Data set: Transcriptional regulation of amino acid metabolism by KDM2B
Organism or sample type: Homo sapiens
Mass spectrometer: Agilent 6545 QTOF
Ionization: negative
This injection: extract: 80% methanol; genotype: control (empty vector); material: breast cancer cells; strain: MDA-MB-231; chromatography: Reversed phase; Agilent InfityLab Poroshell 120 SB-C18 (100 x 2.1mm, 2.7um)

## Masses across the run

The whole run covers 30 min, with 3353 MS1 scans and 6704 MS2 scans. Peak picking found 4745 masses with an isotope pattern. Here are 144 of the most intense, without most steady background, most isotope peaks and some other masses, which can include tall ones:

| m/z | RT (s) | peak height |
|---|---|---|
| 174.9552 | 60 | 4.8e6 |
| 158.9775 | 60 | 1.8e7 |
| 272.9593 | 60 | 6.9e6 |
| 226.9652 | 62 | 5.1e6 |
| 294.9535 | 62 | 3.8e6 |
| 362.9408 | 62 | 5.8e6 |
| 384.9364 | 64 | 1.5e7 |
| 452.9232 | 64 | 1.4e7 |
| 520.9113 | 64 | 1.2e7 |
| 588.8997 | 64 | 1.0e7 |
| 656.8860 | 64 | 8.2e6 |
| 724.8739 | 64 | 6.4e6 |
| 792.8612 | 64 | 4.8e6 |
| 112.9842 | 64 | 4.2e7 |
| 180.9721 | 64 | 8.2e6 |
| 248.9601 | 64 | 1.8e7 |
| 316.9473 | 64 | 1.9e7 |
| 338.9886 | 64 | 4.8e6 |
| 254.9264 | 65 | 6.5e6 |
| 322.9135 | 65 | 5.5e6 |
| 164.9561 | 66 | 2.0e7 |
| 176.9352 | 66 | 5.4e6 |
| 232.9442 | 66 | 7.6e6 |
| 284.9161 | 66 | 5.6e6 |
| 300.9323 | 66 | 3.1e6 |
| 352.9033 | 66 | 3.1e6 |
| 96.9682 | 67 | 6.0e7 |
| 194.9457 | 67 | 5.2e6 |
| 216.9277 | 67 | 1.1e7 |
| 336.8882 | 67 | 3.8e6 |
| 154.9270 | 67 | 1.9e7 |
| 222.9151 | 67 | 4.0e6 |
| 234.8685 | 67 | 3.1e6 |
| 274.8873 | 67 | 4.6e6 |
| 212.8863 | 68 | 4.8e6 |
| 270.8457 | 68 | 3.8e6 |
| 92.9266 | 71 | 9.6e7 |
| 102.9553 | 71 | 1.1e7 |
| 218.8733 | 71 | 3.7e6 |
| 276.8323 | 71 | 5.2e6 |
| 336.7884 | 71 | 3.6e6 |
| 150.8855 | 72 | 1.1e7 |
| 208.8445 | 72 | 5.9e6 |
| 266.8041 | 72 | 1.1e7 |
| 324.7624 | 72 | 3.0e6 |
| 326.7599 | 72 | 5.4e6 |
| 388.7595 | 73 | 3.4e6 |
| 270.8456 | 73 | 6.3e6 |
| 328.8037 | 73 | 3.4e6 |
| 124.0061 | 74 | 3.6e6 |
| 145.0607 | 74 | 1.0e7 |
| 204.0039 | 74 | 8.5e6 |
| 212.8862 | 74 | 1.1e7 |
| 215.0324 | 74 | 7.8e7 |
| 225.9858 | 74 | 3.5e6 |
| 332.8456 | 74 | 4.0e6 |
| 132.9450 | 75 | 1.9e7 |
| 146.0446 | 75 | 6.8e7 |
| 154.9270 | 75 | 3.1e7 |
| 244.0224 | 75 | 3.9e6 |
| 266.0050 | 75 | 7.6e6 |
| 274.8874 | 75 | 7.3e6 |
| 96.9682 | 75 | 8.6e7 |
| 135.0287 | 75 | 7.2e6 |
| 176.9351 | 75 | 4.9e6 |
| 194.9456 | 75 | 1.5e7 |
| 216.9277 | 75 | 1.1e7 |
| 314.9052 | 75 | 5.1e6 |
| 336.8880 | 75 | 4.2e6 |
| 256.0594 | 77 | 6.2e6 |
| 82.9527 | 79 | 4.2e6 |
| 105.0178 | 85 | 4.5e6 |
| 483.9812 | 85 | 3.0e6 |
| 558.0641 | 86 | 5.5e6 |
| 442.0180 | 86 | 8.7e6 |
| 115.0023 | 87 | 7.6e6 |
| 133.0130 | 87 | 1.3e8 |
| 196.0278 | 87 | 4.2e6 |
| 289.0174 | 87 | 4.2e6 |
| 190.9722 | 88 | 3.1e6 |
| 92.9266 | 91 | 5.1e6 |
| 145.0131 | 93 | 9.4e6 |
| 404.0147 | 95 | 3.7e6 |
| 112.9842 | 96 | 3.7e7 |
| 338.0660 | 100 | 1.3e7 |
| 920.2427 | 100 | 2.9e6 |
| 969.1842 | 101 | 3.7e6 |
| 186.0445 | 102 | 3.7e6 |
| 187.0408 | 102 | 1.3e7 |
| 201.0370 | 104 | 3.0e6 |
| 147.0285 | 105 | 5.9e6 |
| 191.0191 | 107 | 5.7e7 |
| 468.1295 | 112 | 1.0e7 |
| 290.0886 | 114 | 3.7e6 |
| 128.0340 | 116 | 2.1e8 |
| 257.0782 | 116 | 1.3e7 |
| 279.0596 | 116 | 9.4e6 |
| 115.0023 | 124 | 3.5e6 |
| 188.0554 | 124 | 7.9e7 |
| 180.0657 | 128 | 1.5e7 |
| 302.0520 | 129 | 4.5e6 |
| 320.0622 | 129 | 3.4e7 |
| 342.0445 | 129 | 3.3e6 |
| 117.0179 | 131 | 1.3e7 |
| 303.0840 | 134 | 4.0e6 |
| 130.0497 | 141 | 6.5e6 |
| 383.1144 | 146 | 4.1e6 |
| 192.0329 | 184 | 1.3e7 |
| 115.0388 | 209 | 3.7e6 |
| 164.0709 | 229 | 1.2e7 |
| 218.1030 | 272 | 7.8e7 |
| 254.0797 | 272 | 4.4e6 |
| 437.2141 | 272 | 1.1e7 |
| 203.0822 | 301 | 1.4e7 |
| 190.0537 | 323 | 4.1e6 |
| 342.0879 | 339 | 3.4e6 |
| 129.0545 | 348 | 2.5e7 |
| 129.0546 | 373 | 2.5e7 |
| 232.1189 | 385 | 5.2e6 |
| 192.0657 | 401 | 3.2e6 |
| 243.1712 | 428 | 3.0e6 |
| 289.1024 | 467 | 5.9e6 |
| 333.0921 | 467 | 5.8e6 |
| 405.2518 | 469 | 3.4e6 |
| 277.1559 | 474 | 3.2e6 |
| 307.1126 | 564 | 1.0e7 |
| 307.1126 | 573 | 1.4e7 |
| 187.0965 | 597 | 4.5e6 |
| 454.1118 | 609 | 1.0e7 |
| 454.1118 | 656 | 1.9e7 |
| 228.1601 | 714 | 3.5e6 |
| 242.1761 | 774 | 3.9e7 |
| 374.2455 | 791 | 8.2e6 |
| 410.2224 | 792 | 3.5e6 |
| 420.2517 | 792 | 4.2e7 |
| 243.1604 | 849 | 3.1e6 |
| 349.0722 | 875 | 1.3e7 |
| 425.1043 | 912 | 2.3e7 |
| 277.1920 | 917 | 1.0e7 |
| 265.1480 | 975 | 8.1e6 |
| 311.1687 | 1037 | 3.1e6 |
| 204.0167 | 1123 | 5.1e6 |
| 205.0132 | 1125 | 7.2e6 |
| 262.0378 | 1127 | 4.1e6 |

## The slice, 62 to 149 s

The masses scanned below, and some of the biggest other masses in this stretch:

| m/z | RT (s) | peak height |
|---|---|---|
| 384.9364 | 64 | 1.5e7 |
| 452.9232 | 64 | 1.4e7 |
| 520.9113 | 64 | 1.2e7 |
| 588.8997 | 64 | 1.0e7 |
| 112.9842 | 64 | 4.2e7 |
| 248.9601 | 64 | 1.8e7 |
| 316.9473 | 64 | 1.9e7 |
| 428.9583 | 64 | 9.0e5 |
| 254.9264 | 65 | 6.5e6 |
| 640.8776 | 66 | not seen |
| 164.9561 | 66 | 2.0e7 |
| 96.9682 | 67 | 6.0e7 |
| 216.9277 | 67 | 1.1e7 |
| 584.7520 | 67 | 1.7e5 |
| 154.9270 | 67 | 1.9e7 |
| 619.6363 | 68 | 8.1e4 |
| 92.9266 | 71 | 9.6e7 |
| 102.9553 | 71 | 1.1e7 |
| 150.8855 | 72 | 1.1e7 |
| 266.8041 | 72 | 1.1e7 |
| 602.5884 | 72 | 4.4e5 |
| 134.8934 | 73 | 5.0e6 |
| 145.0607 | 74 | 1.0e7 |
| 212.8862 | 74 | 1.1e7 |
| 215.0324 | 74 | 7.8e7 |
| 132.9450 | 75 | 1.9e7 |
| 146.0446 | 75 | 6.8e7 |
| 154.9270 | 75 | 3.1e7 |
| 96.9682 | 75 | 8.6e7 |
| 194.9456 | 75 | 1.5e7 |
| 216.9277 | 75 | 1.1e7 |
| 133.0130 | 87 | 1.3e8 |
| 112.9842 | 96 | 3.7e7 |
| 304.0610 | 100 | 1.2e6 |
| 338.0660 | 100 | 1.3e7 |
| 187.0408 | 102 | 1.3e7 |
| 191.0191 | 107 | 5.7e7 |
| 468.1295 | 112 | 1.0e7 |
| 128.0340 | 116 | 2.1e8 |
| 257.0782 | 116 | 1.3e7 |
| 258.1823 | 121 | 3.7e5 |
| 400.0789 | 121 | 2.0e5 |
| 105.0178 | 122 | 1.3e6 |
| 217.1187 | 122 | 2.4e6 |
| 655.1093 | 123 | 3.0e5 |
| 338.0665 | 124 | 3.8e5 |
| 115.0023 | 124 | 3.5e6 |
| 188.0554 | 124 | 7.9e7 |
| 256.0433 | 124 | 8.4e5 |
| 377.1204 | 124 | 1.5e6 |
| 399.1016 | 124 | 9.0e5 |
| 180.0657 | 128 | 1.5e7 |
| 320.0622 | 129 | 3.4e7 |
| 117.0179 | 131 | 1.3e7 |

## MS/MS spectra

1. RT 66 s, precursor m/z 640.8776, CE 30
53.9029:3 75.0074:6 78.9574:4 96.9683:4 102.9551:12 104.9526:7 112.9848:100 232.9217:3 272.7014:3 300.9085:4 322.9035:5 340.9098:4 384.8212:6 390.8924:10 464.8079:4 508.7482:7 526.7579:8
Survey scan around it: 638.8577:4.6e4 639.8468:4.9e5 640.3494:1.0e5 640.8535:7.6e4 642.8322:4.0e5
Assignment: Reads as inorganic or metal-containing ion. Confidence 0.65.

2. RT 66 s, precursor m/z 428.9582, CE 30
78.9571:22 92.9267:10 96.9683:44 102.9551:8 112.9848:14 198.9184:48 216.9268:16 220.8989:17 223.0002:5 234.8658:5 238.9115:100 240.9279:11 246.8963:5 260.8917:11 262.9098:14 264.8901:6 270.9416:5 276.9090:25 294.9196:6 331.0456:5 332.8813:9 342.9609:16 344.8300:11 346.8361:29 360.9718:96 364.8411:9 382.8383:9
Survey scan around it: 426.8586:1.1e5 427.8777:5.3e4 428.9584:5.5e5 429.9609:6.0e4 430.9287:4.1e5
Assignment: Reads as inorganic or metal-containing ion. Confidence 0.80.

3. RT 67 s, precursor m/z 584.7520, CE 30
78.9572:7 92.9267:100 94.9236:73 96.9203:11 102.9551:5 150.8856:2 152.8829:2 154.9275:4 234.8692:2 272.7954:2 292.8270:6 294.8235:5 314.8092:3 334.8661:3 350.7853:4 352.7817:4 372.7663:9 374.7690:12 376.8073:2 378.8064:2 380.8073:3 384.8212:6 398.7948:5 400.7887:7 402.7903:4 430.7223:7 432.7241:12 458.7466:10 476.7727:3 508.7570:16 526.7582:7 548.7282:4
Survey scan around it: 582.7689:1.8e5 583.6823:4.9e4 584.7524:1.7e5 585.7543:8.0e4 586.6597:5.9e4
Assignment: Reads as inorganic or metal-containing ion. Confidence 0.80.

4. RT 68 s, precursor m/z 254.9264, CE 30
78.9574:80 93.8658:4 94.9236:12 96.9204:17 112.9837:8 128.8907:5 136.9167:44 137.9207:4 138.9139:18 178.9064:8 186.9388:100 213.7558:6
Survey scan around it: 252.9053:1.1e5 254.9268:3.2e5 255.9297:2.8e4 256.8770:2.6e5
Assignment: Reads as inorganic or metal-containing ion. Confidence 0.80.

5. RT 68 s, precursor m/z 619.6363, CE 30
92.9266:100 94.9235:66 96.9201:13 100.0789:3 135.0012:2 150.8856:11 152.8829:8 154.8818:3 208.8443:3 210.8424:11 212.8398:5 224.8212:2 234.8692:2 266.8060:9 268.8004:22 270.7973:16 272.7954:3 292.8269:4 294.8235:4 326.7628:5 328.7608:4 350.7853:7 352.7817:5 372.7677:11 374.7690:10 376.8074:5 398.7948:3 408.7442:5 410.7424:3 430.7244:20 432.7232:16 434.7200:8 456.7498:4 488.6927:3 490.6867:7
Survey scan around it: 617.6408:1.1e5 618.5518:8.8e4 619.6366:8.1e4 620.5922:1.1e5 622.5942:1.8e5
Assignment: Reads as inorganic or metal-containing ion. Confidence 0.65.

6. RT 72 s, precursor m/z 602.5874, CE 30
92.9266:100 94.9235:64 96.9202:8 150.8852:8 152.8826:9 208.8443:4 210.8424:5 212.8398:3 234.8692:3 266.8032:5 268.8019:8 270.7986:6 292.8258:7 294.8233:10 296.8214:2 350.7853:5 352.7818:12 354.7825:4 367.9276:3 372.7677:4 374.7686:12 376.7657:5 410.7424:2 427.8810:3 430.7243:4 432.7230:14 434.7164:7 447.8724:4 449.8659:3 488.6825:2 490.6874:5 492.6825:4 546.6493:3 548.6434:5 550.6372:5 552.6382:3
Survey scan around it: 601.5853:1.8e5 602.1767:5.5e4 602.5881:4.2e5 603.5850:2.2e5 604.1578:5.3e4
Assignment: Reads as inorganic or metal-containing ion. Confidence 0.80.

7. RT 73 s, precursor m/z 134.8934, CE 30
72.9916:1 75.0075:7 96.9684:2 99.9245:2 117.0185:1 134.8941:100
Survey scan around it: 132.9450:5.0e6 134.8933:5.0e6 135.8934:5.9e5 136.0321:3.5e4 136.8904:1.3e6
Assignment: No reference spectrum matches. No formula scored well.

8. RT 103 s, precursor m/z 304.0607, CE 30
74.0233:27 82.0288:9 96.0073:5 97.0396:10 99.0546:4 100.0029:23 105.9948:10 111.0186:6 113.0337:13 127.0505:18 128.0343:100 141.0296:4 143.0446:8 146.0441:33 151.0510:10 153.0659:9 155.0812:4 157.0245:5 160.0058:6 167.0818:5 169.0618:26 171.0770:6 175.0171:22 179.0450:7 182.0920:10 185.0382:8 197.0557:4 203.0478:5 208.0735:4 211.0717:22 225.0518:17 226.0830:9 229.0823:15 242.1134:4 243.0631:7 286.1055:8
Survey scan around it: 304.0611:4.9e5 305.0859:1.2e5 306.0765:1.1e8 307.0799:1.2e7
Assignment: C10H14N3O6S-; most likely C10H15N3O6S as [M-H]-. No structure assigned. Confidence 0.79.
Annotated peaks: 74.0233: C2H4NO2- | 82.0288: C4H4NO- | 96.0073: C4H2NO2- | 97.0396: C4H5N2O- | 99.0546: C4H7N2O- | 100.0029: C3H2NO3- | 111.0186: C4H3N2O2- | 127.0505: C5H7N2O2- | 128.0343: C5H6NO3- | 143.0446: C5H7N2O3- | 146.0441: C5H8NO4- | 151.0510: C7H7N2O2- | 153.0659: C7H9N2O2- | 157.0245: C5H5N2O4- | 160.0058: C5H6NO3S- | 167.0818: C8H11N2O2- | 171.0770: C7H11N2O3- | 175.0171: C5H7N2O3S- | 179.0450: C8H7N2O3- | 182.0920: C8H12N3O2- | 185.0382: C7H9N2O2S- | 203.0478: C7H11N2O3S- | 211.0717: C9H11N2O4- loss of CH3NO2S
Chance of each structure for C10H15N3O6S [M-H]-: NC(CCC(=O)NC(C=S)C(=O)NCC(=O)O)C(=O)O (in silico) (0.12) | NC(CCC(=O)NC1CSN(CC(=O)O)C1=O)C(=O)O (in silico) (0.03) | not listed (0.85)

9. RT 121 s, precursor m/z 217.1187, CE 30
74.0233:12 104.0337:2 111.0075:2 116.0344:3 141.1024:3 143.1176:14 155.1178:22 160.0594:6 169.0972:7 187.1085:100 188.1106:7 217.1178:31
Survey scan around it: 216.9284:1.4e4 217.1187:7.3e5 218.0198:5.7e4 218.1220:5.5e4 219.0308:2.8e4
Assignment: Best ion formula, uncertain: C9H17N2O4-. A better scan would help confirm this.

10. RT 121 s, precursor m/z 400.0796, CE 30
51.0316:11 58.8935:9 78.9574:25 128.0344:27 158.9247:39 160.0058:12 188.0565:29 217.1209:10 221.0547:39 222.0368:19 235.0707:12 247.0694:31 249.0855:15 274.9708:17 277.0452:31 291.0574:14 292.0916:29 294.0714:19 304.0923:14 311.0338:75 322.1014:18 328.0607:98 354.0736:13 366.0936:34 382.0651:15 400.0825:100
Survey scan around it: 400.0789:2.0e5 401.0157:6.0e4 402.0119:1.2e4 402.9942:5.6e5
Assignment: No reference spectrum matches. No formula scored well. Neutral losses: H2O to 382.0651.

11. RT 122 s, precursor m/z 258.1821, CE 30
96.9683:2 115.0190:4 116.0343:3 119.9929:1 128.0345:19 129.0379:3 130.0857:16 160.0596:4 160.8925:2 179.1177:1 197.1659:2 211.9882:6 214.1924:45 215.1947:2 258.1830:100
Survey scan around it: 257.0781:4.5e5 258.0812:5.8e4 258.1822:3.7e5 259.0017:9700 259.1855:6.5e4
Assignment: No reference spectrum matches. No formula scored well.

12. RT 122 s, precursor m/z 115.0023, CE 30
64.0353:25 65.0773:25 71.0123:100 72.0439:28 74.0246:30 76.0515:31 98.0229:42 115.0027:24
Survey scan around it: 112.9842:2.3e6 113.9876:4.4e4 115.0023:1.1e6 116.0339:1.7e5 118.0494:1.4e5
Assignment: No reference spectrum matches. No formula scored well. Neutral losses: CO2 to 71.0123.

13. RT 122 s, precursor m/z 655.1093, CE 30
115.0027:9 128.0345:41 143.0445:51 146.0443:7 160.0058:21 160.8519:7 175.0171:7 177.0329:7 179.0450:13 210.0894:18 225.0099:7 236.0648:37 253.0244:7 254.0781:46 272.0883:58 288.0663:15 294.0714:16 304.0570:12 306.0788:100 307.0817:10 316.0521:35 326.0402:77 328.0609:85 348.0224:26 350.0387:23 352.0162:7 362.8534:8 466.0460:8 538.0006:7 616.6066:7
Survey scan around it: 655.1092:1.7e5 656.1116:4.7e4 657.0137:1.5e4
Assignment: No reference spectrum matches. No formula scored well.

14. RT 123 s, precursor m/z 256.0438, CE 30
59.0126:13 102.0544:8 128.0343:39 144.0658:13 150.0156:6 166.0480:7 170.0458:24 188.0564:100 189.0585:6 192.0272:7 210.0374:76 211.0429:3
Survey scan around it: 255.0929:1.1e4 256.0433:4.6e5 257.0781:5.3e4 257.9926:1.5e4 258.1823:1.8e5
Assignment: Ion formula C8H11NNaO7-; adduct and structure open. Confidence 0.98. Class: Carboxylic acids and derivatives. This ion alone may not settle the call.
Annotated peaks: 59.0126: C2H3O2- | 102.0544: C4H8NO2- | 128.0343: C5H6NO3- | 144.0658: C6H10NO3- | 150.0156: C5H5NNaO3- | 166.0480: C6H9NNaO3- loss of C2H2O4 | 192.0272: C7H7NNaO4- loss of CH2O2 + H2O | 210.0374: C7H9NNaO5- loss of CH2O2

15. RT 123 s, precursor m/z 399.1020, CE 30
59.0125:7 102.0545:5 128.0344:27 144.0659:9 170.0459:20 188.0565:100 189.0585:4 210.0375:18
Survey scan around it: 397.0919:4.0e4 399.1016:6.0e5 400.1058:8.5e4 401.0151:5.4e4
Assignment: Ion formula C14H20N2NaO10-; adduct and structure open. This ion alone may not settle the call.

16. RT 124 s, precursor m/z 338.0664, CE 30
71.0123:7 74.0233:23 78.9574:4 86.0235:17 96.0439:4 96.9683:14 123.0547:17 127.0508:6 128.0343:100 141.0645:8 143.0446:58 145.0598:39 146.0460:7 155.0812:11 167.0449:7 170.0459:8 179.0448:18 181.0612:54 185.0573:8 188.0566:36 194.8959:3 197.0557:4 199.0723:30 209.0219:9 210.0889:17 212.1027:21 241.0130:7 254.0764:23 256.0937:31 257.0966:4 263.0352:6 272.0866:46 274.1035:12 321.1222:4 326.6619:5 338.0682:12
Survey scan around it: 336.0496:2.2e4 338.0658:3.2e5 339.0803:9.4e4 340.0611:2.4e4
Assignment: [M-H]- of C10H17N3O8S; a weak lead is NC(CCC(=O)NC(CS(=O)O)C(=O)NCC(=O)O)C(=O)O or something close to it. Confidence 0.69. Class: Carboxylic acids and derivatives.
Annotated peaks: 74.0233: C2H4NO2- | 86.0235: C3H4NO2- | 96.0439: C5H6NO- | 123.0547: C6H7N2O- | 127.0508: C5H7N2O2- | 128.0343: C5H6NO3- | 143.0446: C5H7N2O3- | 145.0598: C5H9N2O3- | 155.0812: C7H11N2O2- | 167.0449: C7H7N2O3- | 179.0448: C8H7N2O3- | 181.0612: C8H9N2O3- | 197.0557: C8H9N2O4- | 209.0219: C5H9N2O5S- | 212.1027: C9H14N3O3- | 254.0764: C10H12N3O5- | 272.0866: C10H14N3O6- loss of H2O2S

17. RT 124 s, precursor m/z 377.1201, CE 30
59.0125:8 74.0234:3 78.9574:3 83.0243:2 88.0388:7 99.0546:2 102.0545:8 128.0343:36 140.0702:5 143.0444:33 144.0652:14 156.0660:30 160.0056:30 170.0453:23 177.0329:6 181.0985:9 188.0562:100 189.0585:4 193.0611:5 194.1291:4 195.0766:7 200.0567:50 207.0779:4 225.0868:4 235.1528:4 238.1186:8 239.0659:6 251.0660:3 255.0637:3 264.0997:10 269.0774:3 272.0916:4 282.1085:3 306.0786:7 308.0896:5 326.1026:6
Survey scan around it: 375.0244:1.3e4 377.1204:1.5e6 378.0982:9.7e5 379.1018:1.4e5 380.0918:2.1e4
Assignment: Ion formula C14H21N2O10-; adduct and structure open. Confidence 0.97.
Annotated peaks: 59.0125: C2H3O2- | 88.0388: C3H6NO2- | 102.0545: C4H8NO2- | 128.0343: C5H6NO3- | 140.0702: C7H10NO2- | 143.0444: C5H7N2O3- | 144.0652: C6H10NO3- | 156.0660: C7H10NO3- | 170.0453: C7H8NO4- | 193.0611: C9H9N2O3- | 195.0766: C9H11N2O3- | 200.0567: C11H8N2O2-• | 225.0868: C10H13N2O4- | 239.0659: C10H11N2O5-

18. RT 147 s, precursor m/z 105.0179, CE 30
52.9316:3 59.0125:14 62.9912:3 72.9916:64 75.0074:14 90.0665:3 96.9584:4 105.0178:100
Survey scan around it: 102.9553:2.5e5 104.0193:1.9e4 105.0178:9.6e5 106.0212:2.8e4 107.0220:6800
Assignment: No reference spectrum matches. No formula scored well. Neutral losses: CH2O to 75.0074, CH4O to 72.9916, CH2O2 to 59.0125.

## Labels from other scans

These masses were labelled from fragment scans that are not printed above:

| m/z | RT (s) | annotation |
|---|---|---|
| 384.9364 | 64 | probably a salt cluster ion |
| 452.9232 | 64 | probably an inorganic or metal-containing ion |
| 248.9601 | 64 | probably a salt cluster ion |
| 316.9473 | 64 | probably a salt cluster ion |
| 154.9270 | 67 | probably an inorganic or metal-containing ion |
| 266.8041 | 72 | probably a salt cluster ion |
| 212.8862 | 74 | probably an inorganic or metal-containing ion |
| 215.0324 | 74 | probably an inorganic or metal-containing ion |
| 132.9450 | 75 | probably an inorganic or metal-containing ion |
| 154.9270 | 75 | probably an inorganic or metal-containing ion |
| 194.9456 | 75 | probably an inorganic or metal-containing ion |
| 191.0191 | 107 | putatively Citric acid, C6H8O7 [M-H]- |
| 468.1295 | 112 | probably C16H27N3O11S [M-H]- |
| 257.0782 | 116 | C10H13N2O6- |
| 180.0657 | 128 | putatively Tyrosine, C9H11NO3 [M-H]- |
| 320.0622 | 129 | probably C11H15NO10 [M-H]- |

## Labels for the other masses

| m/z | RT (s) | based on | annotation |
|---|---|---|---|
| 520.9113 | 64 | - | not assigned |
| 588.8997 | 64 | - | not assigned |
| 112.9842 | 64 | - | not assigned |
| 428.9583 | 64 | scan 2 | probably an inorganic or metal-containing ion |
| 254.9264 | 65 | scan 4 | probably an inorganic or metal-containing ion |
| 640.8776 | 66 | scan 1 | probably an inorganic or metal-containing ion (not in the survey scan, so doubtful) |
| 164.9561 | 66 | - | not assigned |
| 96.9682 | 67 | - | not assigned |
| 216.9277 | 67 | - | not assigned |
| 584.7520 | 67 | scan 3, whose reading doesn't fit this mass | not assigned |
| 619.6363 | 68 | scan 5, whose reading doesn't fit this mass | not assigned |
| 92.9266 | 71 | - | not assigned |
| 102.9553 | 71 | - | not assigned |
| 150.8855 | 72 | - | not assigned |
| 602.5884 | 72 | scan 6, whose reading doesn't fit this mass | not assigned |
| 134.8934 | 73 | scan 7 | not assigned |
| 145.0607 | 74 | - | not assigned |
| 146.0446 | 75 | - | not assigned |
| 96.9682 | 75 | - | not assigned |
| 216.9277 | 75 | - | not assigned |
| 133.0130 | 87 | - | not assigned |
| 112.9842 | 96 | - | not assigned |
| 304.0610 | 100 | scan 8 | probably C10H15N3O6S [M-H]- |
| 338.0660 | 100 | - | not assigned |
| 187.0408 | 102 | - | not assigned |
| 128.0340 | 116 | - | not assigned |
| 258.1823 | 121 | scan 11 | not assigned |
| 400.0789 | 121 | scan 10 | not assigned |
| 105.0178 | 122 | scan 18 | not assigned |
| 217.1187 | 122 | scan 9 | tentatively C9H17N2O4- |
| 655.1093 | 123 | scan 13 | not assigned |
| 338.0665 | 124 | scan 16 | tentatively NC(CCC(=O)NC(CS(=O)O)C(=O)NCC(=O)O)C(=O)O or an isomer, C10H17N3O8S [M-H]- |
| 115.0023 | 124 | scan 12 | not assigned |
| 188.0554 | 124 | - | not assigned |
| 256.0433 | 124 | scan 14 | probably C8H11NNaO7- |
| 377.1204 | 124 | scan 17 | C14H21N2O10- |
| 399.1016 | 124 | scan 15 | probably C14H20N2NaO10- |
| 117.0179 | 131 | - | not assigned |